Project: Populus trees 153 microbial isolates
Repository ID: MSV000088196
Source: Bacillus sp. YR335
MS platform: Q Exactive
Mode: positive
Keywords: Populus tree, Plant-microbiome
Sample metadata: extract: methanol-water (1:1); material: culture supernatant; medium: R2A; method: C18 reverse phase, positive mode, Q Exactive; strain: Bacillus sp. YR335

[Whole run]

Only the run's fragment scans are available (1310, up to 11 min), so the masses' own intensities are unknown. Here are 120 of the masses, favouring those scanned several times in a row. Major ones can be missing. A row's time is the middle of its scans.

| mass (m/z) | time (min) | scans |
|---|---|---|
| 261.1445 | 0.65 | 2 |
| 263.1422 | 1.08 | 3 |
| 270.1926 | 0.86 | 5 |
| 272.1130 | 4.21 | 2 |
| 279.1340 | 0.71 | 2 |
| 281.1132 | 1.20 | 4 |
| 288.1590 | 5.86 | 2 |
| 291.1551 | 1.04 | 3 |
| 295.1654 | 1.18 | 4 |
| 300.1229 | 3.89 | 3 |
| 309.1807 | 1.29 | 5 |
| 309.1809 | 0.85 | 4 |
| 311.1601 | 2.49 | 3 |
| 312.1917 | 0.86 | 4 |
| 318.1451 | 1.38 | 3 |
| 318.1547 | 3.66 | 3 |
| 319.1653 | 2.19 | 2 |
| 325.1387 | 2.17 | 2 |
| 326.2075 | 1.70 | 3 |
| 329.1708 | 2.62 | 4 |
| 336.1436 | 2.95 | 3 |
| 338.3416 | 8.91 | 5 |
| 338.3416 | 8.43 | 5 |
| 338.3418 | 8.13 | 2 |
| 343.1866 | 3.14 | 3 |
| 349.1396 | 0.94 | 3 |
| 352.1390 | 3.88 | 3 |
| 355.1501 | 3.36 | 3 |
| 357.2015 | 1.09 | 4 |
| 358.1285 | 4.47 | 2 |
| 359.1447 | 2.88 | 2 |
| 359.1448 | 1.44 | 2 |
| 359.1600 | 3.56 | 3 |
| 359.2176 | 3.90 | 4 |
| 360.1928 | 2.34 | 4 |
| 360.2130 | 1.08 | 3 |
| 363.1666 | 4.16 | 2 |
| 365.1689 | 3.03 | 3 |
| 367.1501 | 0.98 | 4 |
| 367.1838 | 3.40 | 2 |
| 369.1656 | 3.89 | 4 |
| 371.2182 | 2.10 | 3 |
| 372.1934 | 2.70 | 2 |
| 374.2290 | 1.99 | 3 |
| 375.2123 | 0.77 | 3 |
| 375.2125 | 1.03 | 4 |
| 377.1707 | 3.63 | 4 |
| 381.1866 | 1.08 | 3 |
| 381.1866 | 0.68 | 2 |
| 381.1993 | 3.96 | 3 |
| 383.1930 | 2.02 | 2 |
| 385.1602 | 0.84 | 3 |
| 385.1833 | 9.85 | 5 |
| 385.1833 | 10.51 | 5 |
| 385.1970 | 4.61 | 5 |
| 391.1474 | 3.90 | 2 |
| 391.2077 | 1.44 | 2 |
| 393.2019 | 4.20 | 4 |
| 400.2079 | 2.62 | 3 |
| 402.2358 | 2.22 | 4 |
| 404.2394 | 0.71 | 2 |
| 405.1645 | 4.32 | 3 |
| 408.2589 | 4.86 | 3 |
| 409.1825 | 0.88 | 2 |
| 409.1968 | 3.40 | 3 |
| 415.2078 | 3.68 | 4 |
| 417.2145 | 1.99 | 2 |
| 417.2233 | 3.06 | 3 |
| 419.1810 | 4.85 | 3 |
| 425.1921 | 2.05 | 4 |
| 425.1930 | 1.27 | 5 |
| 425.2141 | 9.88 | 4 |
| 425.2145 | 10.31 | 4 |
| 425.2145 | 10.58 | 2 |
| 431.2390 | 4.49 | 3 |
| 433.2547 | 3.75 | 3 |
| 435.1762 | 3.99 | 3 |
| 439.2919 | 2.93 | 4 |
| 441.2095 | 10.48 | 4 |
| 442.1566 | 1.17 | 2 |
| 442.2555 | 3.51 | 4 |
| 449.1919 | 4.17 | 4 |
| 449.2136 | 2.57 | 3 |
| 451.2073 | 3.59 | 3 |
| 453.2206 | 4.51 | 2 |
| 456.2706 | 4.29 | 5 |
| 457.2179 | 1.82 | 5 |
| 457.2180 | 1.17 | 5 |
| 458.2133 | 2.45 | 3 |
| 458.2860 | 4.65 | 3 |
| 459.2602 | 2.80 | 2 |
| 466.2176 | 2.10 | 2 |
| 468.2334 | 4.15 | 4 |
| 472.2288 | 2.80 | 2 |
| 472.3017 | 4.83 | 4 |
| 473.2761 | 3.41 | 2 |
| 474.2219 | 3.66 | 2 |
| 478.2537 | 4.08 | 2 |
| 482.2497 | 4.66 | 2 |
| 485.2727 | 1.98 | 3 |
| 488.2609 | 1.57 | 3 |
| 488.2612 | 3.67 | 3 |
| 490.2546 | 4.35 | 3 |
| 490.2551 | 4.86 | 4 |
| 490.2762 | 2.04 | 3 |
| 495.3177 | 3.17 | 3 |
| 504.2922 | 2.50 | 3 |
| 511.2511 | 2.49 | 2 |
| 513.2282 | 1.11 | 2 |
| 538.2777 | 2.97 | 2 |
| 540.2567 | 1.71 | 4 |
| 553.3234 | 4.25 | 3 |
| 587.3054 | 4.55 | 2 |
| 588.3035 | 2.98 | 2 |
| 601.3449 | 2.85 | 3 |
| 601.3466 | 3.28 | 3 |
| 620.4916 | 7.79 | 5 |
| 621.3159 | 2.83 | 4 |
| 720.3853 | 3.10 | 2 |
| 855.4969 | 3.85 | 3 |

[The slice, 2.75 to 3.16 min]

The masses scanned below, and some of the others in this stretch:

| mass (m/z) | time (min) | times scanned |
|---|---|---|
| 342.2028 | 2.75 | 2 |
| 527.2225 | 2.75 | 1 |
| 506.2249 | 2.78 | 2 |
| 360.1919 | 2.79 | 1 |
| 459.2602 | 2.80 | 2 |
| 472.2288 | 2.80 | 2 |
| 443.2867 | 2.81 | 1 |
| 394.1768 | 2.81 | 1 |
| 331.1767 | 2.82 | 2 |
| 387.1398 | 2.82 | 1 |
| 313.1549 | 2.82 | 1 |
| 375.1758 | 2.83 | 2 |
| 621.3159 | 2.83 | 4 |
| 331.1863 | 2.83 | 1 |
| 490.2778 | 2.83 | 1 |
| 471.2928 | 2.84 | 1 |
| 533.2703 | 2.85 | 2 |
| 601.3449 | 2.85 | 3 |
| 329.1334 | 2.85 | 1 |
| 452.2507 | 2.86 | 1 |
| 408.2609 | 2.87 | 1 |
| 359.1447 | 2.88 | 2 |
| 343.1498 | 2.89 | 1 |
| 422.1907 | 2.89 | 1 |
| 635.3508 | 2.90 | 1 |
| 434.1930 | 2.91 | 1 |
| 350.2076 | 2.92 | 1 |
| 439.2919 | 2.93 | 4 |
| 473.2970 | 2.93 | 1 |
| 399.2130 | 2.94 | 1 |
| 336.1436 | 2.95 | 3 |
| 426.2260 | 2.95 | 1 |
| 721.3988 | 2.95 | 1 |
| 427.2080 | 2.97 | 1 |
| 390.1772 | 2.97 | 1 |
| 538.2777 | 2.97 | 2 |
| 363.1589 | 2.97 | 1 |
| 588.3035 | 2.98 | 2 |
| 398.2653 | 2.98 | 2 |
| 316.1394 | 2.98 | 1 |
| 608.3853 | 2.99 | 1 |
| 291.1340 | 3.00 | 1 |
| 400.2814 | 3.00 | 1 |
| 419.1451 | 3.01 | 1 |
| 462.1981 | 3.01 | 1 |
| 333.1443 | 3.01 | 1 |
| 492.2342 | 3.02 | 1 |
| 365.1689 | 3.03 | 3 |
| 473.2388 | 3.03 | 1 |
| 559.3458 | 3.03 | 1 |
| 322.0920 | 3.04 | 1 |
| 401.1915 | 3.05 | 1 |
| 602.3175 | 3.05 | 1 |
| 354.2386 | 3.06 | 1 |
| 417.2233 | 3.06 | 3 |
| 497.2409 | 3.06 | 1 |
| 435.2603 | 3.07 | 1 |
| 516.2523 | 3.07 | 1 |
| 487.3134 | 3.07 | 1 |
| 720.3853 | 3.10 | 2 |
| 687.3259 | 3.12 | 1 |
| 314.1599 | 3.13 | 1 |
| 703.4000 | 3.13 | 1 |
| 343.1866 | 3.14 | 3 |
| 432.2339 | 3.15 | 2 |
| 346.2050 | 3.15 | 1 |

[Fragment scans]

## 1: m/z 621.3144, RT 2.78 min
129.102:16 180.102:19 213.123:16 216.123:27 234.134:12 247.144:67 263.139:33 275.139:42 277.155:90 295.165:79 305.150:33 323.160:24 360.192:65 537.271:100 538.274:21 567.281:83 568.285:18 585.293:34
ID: Neutral losses: 2 H2O to 585.293, 3 H2O to 567.281. No formula scored well. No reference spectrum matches.

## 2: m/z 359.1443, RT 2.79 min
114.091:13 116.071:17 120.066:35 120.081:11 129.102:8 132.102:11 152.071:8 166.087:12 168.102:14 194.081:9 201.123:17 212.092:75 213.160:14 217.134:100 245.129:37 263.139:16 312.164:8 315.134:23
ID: Ion formula probably C15H23N2O8+.
Peak assignments:
- 114.091 C6H12NO+
- 116.071 C5H10NO2+
- 132.102 C6H14NO2+
- 152.071 C8H10NO2+
- 166.087 C9H12NO2+
- 168.102 C9H14NO2+
- 194.081 C10H12NO3+
- 201.123 C9H17N2O3+
- 212.092 C10H14NO4+
- 213.160 C11H21N2O2+
- 217.134 C13H17N2O+
- 245.129 C14H17N2O2+
- 263.139 C14H19N2O3+ loss of CH4O5

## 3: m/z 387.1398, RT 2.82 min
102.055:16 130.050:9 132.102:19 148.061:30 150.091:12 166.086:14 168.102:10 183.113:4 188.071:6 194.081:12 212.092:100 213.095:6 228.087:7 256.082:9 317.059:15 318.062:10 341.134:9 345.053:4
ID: Likely formula C16H22N2O9 ([M+H]+, ion C16H23N2O9+). Class: Carboxylic acids and derivatives.
Peak assignments:
- 102.055 C4H8NO2+
- 130.050 C5H8NO3+
- 132.102 C6H14NO2+
- 148.061 C5H10NO4+
- 150.091 C9H12NO+
- 166.086 C9H12NO2+
- 168.102 C9H14NO2+
- 183.113 C9H15N2O2+
- 188.071 C11H10NO2+
- 194.081 C10H12NO3+
- 212.092 C10H14NO4+
- 228.087 C10H14NO5+
- 256.082 C11H14NO6+
- 341.134 C15H21N2O7+ loss of CH2O2

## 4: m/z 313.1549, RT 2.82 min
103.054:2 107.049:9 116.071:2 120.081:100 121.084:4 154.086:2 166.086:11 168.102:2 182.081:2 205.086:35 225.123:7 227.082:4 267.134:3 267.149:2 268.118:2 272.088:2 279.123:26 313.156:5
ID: Likely Phe-Phe, NC(Cc1ccccc1)C(=O)NC(Cc1ccccc1)C(=O)O or a close isomer (C18H20N2O3, [M+H]+). Class: Carboxylic acids and derivatives.
Peak assignments:
- 107.049 C7H7O+
- 166.086 C9H12NO2+
- 205.086 C12H13O3+
- 225.123 C11H17N2O3+ loss of C7H4
- 227.082 C13H11N2O2+ loss of C5H10O
- 313.156 C18H21N2O3+ (precursor)

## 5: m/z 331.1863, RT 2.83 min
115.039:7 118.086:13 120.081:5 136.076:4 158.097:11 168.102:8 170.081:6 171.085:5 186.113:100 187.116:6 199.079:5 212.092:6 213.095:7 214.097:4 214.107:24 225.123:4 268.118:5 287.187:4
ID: Likely formula C15H26N2O6 ([M+H]+, ion C15H27N2O6+).
Peak assignments:
- 115.039 C5H7O3+
- 118.086 C5H12NO2+
- 136.076 C8H10NO+
- 158.097 C11H12N+
- 168.102 C9H14NO2+
- 170.081 C8H12NO3+
- 186.113 C9H16NO3+
- 212.092 C10H14NO4+
- 214.107 C10H16NO4+
- 225.123 C11H17N2O3+
- 268.118 C13H18NO5+

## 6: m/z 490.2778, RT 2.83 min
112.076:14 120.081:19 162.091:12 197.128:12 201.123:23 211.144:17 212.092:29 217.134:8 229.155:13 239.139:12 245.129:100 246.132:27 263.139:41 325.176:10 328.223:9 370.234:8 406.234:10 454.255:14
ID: Ion formula probably C22H40N3O9+. A better scan would help confirm this.
Peak assignments:
- 112.076 C6H10NO+
- 162.091 C10H12NO+
- 197.128 C10H17N2O2+
- 201.123 C9H17N2O3+
- 211.144 C11H19N2O2+
- 212.092 C10H14NO4+
- 217.134 C13H17N2O+
- 229.155 C11H21N2O3+
- 239.139 C12H19N2O3+
- 245.129 C14H17N2O2+
- 263.139 C14H19N2O3+
- 325.176 C16H25N2O5+
- 328.223 C16H30N3O4+
- 370.234 C18H32N3O5+
- 406.234 C21H32N3O5+
- 454.255 C22H36N3O7+ loss of 2 H2O

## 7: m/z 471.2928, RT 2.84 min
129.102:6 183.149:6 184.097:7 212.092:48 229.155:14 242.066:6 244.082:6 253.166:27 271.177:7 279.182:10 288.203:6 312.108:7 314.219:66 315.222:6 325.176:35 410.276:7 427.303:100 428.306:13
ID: Neutral losses: CO2 to 427.303. No formula scored well. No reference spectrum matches.

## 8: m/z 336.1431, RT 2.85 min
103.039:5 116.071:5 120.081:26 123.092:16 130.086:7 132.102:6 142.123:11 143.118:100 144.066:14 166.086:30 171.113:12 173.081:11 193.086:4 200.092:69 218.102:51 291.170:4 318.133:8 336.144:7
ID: Fragments with one fitting formula: 173.081 C8H13O4+, 171.113 C8H15N2O2+, 144.066 C6H10NO3+, 143.118 C7H15N2O+, 142.123 C8H16NO+, 132.102 C6H14NO2+, 130.086 C6H12NO2+, 123.092 C7H11N2+. No formula scored well. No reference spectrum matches.

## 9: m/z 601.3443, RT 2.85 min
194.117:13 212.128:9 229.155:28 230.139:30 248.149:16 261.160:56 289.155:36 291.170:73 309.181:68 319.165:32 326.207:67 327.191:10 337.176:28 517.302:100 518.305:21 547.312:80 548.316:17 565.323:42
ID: Likely formula C28H48N4O10 ([M+H]+, ion C28H49N4O10+).
Peak assignments:
- 194.117 C11H16NO2+
- 212.128 C11H18NO3+
- 229.155 C11H21N2O3+
- 230.139 C11H20NO4+
- 248.149 C11H22NO5+
- 261.160 C15H21N2O2+
- 289.155 C16H21N2O3+
- 291.170 C16H23N2O3+
- 309.181 C16H25N2O4+
- 319.165 C17H23N2O4+
- 326.207 C16H28N3O4+
- 327.191 C16H27N2O5+
- 337.176 C17H25N2O5+
- 547.312 C28H43N4O7+ loss of 3 H2O
- 565.323 C28H45N4O8+ loss of 2 H2O

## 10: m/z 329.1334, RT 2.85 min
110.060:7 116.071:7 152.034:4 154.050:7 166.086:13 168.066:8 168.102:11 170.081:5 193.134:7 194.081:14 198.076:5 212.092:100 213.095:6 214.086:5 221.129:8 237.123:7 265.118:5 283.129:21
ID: Neutral losses: CH2O2 to 283.129. Candidate ion formulas, none certain: C14H21N2O7+, score 0.54. The first would be C14H20N2O7 as [M+H]+. Under C14H21N2O7+: assigned product ions: 283.129 C13H19N2O5+, 265.118 C13H17N2O4+, 237.123 C12H17N2O3+, 221.129 C12H17N2O2+, 214.086 C13H12NO2+, 212.092 C10H14NO4+, 198.076 C9H12NO4+, 194.081 C10H12NO3+, 193.134 C11H17N2O+, 170.081 C8H12NO3+, 168.102 C9H14NO2+, 168.066 C8H10NO3+, 166.086 C9H12NO2+, 154.050 C7H8NO3+, 152.034 C7H6NO3+, 116.071 C5H10NO2+, 110.060 C6H8NO+. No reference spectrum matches.

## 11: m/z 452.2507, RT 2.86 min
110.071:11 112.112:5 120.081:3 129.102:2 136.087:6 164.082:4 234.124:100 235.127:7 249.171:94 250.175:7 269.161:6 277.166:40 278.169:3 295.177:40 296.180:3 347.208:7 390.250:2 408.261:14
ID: Ion formula probably C21H34N5O6+.
Peak assignments:
- 110.071 C5H8N3+
- 112.112 C7H14N+
- 136.087 C7H10N3+
- 164.082 C8H10N3O+
- 234.124 C12H16N3O2+
- 249.171 C13H21N4O+
- 269.161 C12H21N4O3+
- 277.166 C14H21N4O2+
- 295.177 C14H23N4O3+
- 347.208 C18H27N4O3+
- 408.261 C20H34N5O4+ loss of CO2

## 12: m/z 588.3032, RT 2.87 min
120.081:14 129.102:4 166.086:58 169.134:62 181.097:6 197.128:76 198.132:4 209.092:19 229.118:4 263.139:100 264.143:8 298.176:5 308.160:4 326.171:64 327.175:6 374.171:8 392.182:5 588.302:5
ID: Likely CC(C)C(NC(=O)C1CCCN1)C(=O)NC(CCC(=O)O)C(=O)N1CCCC1C(=O)NC(Cc1ccccc1)C(=O)O or a close isomer (C29H41N5O8, [M+H]+). Class: Polypeptides.
Peak assignments:
- 166.086 C9H12NO2+
- 169.134 C9H17N2O+
- 181.097 C9H13N2O2+
- 197.128 C10H17N2O2+
- 209.092 C10H13N2O3+
- 229.118 C10H17N2O4+
- 263.139 C14H19N2O3+
- 298.176 C14H24N3O4+
- 308.160 C15H22N3O4+
- 326.171 C15H24N3O5+
- 374.171 C19H24N3O5+
- 392.182 C19H26N3O6+
- 588.302 C29H42N5O8+ (precursor)

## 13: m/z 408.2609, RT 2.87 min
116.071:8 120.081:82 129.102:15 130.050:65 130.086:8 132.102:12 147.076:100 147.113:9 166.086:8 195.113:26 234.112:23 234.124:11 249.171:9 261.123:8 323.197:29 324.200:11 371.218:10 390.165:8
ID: Likely formula C20H33N5O4 ([M+H]+, ion C20H34N5O4+). A better scan would help confirm this.
Peak assignments:
- 116.071 C5H10NO2+
- 130.050 C5H8NO3+
- 130.086 C6H12NO2+
- 132.102 C6H14NO2+
- 147.076 C5H11N2O3+
- 147.113 C6H15N2O2+
- 166.086 C9H12NO2+
- 195.113 C10H15N2O2+
- 234.112 C13H16NO3+
- 234.124 C12H16N3O2+
- 249.171 C13H21N4O+
- 261.123 C14H17N2O3+
- 323.197 C17H27N2O4+ loss of C3H7N3

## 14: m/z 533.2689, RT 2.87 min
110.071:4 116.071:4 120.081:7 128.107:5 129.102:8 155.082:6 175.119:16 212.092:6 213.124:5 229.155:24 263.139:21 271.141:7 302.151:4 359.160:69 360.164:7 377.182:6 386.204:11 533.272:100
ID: Likely formula C25H36N6O7 ([M+H]+, ion C25H37N6O7+).
Peak assignments:
- 110.071 C5H8N3+
- 116.071 C5H10NO2+
- 128.107 C7H14NO+
- 155.082 C7H11N2O2+
- 175.119 C6H15N4O2+
- 212.092 C10H14NO4+
- 213.124 C10H17N2O3+
- 229.155 C11H21N2O3+
- 263.139 C14H19N2O3+
- 271.141 C11H19N4O4+
- 302.151 C16H20N3O3+
- 359.160 C19H23N2O5+
- 377.182 C18H25N4O5+
- 386.204 C16H28N5O6+
- 533.272 C25H37N6O7+ (precursor)

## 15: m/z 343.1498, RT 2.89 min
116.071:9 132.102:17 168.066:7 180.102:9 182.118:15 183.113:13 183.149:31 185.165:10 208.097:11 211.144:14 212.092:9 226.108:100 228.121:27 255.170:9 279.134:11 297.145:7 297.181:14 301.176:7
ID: Likely formula C15H22N2O7 ([M+H]+, ion C15H23N2O7+).
Peak assignments:
- 116.071 C5H10NO2+
- 132.102 C6H14NO2+
- 168.066 C8H10NO3+
- 180.102 C10H14NO2+
- 182.118 C10H16NO2+
- 183.113 C9H15N2O2+
- 183.149 C10H19N2O+
- 208.097 C11H14NO3+
- 211.144 C11H19N2O2+
- 212.092 C10H14NO4+
- 226.108 C11H16NO4+
- 255.170 C13H23N2O3+ loss of C2O4
- 279.134 C14H19N2O4+ loss of CH2O2 + H2O
- 297.145 C14H21N2O5+ loss of CH2O2

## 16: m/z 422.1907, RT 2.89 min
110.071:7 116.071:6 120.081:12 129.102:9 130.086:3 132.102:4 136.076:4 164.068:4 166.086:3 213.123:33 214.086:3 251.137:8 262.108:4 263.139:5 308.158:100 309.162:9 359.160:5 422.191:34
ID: Fragments with one fitting formula: 116.071 C5H10NO2+, 110.071 C5H8N3+. Candidate ion formulas, none certain: C20H28N3O7+, score 0.18. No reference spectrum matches.

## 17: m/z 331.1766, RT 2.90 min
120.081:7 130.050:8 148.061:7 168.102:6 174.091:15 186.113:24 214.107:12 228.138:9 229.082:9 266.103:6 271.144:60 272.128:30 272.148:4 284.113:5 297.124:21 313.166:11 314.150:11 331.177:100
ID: Formula only (level 4): C17H22N4O3, [M+H]+.
Peak assignments:
- 130.050 C5H8NO3+
- 168.102 C9H14NO2+
- 174.091 C11H12NO+
- 186.113 C9H16NO3+
- 228.138 C15H18NO+
- 271.144 C16H19N2O2+ loss of CH4N2O
- 272.128 C16H18NO3+ loss of CH5N3
- 313.166 C17H21N4O2+ loss of H2O
- 314.150 C17H20N3O3+ loss of NH3
- 331.177 C17H23N4O3+ (precursor)

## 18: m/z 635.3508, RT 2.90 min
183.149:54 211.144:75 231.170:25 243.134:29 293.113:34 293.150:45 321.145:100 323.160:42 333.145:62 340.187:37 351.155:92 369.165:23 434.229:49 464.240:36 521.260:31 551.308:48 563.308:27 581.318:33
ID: Neutral losses: 3 H2O to 581.318. No formula scored well. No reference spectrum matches.

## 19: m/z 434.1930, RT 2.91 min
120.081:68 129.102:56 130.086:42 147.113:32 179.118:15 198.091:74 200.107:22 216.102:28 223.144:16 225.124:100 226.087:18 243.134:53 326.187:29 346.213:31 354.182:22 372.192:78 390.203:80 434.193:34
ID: Likely formula C21H27N3O7 ([M+H]+, ion C21H28N3O7+).
Peak assignments:
- 130.086 C6H12NO2+
- 147.113 C6H15N2O2+
- 179.118 C10H15N2O+
- 198.091 C13H12NO+
- 200.107 C13H14NO+
- 216.102 C13H14NO2+
- 223.144 C12H19N2O2+
- 225.124 C11H17N2O3+
- 226.087 C14H12NO2+
- 243.134 C11H19N2O4+
- 326.187 C19H24N3O2+
- 346.213 C19H28N3O3+ loss of C2O4
- 354.182 C20H24N3O3+ loss of CH4O4
- 372.192 C20H26N3O4+ loss of CH2O3
- 390.203 C20H28N3O5+ loss of CO2
- 434.193 C21H28N3O7+ (precursor)

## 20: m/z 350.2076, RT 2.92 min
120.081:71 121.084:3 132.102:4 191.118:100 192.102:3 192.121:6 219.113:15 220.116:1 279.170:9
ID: [M+H]+ of C18H27N3O4; a weak lead is Ala-Phe-Leu, CC(C)CC(NC(=O)C(Cc1ccccc1)NC(=O)C(C)N)C(=O)O or something close to it.
Peak assignments:
- 132.102 C6H14NO2+
- 191.118 C11H15N2O+
- 219.113 C12H15N2O2+
- 279.170 C15H23N2O3+ loss of C3H5NO
Candidates for C18H27N3O4 [M+H]+, with the chance of each:
- Ala-Phe-Leu, CC(C)CC(NC(=O)C(Cc1ccccc1)NC(=O)C(C)N)C(=O)O, p=0.11
- Ala-Phe-Ile, CCC(C)C(NC(=O)C(Cc1ccccc1)NC(=O)C(C)N)C(=O)O, p=0.06
- something else, p=0.83

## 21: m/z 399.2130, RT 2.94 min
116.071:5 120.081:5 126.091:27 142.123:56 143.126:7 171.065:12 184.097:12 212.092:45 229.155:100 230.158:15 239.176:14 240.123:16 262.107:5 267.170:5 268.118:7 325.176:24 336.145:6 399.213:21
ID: The ion is C19H31N2O7+. This ion alone may not settle the call.
Peak assignments:
- 116.071 C5H10NO2+
- 126.091 C7H12NO+
- 142.123 C8H16NO+
- 171.065 C8H11O4+
- 184.097 C9H14NO3+
- 212.092 C10H14NO4+
- 229.155 C11H21N2O3+
- 239.176 C13H23N2O2+
- 240.123 C12H18NO4+
- 267.170 C14H23N2O3+
- 268.118 C13H18NO5+
- 325.176 C16H25N2O5+ loss of C3H6O2
- 336.145 C17H22NO6+
- 399.213 C19H31N2O7+ (precursor)

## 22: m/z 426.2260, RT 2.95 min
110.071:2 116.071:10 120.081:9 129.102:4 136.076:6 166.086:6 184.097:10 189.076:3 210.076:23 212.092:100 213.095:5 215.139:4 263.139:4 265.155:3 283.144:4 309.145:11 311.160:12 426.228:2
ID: Fragments with one fitting formula: 136.076 C8H10NO+, 116.071 C5H10NO2+. No formula scored well. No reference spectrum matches.

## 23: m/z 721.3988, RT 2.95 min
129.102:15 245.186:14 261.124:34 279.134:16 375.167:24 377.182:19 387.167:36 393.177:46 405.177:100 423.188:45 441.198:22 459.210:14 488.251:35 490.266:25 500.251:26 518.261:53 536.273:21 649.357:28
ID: No formula scored well. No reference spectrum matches.

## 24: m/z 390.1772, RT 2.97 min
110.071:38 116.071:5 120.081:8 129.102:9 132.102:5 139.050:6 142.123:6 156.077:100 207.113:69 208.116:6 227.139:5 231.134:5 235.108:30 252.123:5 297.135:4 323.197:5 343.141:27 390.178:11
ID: [M+H]+ of C18H23N5O5; a weak lead is NC(CO)C(=O)NC(Cc1ccccc1)C(=O)NC(Cc1cnc[nH]1)C(=O)O or something close to it.
Peak assignments:
- 110.071 C5H8N3+
- 116.071 C5H10NO2+
- 132.102 C6H14NO2+
- 139.050 C6H7N2O2+
- 142.123 C8H16NO+
- 156.077 C6H10N3O2+
- 207.113 C11H15N2O2+
- 227.139 C11H19N2O3+
- 231.134 C10H19N2O4+
- 235.108 C12H15N2O3+
- 252.123 C13H18NO4+
- 297.135 C16H17N4O2+ loss of C2H7NO3
- 343.141 C17H19N4O4+ loss of CH5NO
- 390.178 C18H24N5O5+ (precursor)
Candidates for C18H23N5O5 [M+H]+, with the chance of each:
- NC(CO)C(=O)NC(Cc1ccccc1)C(=O)NC(Cc1cnc[nH]1)C(=O)O, p=0.18
- something else, p=0.82

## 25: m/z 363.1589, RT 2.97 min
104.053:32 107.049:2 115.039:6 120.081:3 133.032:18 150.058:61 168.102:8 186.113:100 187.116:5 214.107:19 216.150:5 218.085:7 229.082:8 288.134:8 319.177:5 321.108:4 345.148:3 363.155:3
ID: Likely formula C15H26N2O6S ([M+H]+, ion C15H27N2O6S+).
Peak assignments:
- 104.053 C4H10NS+
- 115.039 C5H7O3+
- 133.032 C5H9O2S+
- 150.058 C5H12NO2S+
- 168.102 C9H14NO2+
- 186.113 C9H16NO3+
- 214.107 C10H16NO4+
- 218.085 C9H16NO3S+
- 229.082 C9H13N2O5+
- 363.155 C15H27N2O6S+ (precursor)

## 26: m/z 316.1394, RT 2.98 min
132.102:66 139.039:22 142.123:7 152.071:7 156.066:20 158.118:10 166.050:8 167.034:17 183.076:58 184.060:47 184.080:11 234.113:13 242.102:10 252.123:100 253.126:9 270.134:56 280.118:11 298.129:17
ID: Likely formula C14H21NO7 ([M+H]+, ion C14H22NO7+). Class: Carboxylic acids and derivatives.
Peak assignments:
- 132.102 C6H14NO2+
- 139.039 C7H7O3+
- 142.123 C8H16NO+
- 152.071 C8H10NO2+
- 156.066 C7H10NO3+
- 158.118 C8H16NO2+
- 166.050 C8H8NO3+
- 167.034 C8H7O4+
- 184.060 C8H10NO4+
- 234.113 C13H16NO3+
- 242.102 C11H16NO5+ loss of C3H6O2
- 252.123 C13H18NO4+ loss of CH2O2 + H2O
- 270.134 C13H20NO5+ loss of CH2O2
- 280.118 C14H18NO5+ loss of 2 H2O
- 298.129 C14H20NO6+ loss of H2O

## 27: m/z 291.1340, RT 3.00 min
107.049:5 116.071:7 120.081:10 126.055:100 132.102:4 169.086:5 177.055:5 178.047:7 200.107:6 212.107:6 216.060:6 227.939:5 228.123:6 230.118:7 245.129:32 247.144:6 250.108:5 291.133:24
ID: Likely formula C15H18N2O4 ([M+H]+, ion C15H19N2O4+).
Peak assignments:
- 107.049 C7H7O+
- 116.071 C5H10NO2+
- 126.055 C6H8NO2+
- 132.102 C6H14NO2+
- 169.086 C9H13O3+
- 177.055 C10H9O3+
- 200.107 C13H14NO+ loss of C2H5NO3
- 212.107 C14H14NO+ loss of CH5NO3
- 230.118 C14H16NO2+ loss of CH3NO2
- 245.129 C14H17N2O2+ loss of CH2O2
- 247.144 C14H19N2O2+ loss of CO2
- 250.108 C13H16NO4+ loss of C2H3N
- 291.133 C15H19N2O4+ (precursor)

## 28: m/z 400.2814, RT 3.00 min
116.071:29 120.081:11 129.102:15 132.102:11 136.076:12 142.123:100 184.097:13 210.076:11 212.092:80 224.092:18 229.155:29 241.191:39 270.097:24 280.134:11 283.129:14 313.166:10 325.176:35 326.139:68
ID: Fragments with one fitting formula: 142.123 C8H16NO+, 136.076 C8H10NO+, 132.102 C6H14NO2+, 116.071 C5H10NO2+. No formula scored well. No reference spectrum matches.

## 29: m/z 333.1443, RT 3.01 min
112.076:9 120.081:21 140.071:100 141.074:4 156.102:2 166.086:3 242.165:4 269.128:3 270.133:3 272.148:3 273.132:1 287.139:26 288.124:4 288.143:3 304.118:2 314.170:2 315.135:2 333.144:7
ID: Likely formula C17H20N2O5 ([M+H]+, ion C17H21N2O5+). Class: Carboxylic acids and derivatives.
Peak assignments:
- 112.076 C6H10NO+
- 140.071 C7H10NO2+
- 287.139 C16H19N2O3+ loss of CH2O2
- 333.144 C17H21N2O5+ (precursor)

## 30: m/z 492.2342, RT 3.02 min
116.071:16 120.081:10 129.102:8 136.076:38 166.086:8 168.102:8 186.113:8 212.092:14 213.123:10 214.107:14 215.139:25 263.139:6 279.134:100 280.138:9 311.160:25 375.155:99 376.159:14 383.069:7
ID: Likely formula C24H33N3O8 ([M+H]+, ion C24H34N3O8+).
Peak assignments:
- 116.071 C5H10NO2+
- 136.076 C8H10NO+
- 166.086 C9H12NO2+
- 168.102 C9H14NO2+
- 186.113 C9H16NO3+
- 212.092 C10H14NO4+
- 213.123 C10H17N2O3+
- 214.107 C10H16NO4+
- 215.139 C10H19N2O3+
- 263.139 C14H19N2O3+
- 279.134 C14H19N2O4+
- 311.160 C15H23N2O5+
- 375.155 C19H23N2O6+

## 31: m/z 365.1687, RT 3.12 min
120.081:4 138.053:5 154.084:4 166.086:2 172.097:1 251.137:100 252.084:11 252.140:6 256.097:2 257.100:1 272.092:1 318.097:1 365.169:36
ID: Likely formula C16H26N2O6 ([M+Na]+, ion C16H26N2NaO6+).
Peak assignments:
- 138.053 C5H9NNaO2+
- 251.137 C11H20N2NaO3+
- 252.084 C10H15NNaO5+
- 365.169 C16H26N2NaO6+ (precursor)

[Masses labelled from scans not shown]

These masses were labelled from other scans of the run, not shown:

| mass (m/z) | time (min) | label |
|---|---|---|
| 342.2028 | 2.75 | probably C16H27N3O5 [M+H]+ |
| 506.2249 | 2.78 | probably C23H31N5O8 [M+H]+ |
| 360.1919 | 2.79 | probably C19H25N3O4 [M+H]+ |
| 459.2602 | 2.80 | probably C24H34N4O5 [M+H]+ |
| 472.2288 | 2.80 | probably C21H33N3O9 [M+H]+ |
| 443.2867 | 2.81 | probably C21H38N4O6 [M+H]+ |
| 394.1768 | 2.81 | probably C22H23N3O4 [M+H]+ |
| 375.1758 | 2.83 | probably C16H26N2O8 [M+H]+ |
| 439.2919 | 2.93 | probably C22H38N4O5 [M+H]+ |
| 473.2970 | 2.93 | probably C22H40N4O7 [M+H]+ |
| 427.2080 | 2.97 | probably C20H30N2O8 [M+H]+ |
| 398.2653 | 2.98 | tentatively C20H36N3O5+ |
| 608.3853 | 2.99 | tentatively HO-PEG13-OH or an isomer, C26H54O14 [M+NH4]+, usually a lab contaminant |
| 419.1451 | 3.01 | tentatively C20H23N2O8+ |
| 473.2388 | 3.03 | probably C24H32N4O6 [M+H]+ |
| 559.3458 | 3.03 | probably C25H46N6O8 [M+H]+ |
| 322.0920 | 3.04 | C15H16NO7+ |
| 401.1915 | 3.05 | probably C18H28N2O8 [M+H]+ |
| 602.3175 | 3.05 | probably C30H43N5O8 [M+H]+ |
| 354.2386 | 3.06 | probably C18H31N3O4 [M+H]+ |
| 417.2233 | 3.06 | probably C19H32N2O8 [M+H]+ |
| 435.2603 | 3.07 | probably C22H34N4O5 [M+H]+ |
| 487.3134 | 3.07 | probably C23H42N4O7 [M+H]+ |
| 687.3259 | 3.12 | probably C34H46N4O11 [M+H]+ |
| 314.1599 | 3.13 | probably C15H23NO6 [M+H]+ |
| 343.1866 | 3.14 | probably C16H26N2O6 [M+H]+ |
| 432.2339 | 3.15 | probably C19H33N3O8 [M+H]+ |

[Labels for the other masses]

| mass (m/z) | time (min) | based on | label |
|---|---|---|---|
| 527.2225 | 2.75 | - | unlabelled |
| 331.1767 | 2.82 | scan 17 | probably C17H22N4O3 [M+H]+ |
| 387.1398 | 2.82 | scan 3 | probably C16H22N2O9 [M+H]+ |
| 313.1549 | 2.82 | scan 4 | likely Phe-Phe or an isomer, C18H20N2O3 [M+H]+ |
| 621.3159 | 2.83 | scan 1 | unlabelled |
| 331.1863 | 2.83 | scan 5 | probably C15H26N2O6 [M+H]+ |
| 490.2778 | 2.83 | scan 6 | tentatively C22H40N3O9+ |
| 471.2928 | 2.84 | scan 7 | unlabelled |
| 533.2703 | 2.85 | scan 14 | probably C25H36N6O7 [M+H]+ |
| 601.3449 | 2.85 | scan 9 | probably C28H48N4O10 [M+H]+ |
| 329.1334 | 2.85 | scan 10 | unlabelled |
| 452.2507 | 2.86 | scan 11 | tentatively C21H34N5O6+ |
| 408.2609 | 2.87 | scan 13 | probably C20H33N5O4 [M+H]+ |
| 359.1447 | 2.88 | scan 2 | tentatively C15H23N2O8+ |
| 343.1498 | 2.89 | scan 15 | probably C15H22N2O7 [M+H]+ |
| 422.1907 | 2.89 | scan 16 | unlabelled |
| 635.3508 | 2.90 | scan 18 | unlabelled |
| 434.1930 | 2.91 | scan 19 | probably C21H27N3O7 [M+H]+ |
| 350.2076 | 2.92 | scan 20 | tentatively Ala-Phe-Leu or an isomer, C18H27N3O4 [M+H]+ |
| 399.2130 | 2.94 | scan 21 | probably C19H31N2O7+ |
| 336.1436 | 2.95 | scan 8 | unlabelled |
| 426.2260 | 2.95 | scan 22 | unlabelled |
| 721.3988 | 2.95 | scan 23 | unlabelled |
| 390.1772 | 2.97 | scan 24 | tentatively NC(CO)C(=O)NC(Cc1ccccc1)C(=O)NC(Cc1cnc[nH]1)C(=O)O or an isomer, C18H23N5O5 [M+H]+ |
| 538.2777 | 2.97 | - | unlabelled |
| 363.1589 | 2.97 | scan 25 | probably C15H26N2O6S [M+H]+ |
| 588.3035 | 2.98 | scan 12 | likely CC(C)C(NC(=O)C1CCCN1)C(=O)NC(CCC(=O)O)C(=O)N1CCCC1C(=O)NC(Cc1ccccc1)C(=O)O or an isomer, C29H41N5O8 [M+H]+ |
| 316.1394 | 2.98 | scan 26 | probably C14H21NO7 [M+H]+ |
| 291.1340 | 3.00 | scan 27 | probably C15H18N2O4 [M+H]+ |
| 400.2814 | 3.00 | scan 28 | unlabelled |
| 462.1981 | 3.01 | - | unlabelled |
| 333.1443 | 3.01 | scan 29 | probably C17H20N2O5 [M+H]+ |
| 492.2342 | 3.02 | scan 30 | probably C24H33N3O8 [M+H]+ |
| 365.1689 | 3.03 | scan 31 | probably C16H26N2O6 [M+Na]+ |
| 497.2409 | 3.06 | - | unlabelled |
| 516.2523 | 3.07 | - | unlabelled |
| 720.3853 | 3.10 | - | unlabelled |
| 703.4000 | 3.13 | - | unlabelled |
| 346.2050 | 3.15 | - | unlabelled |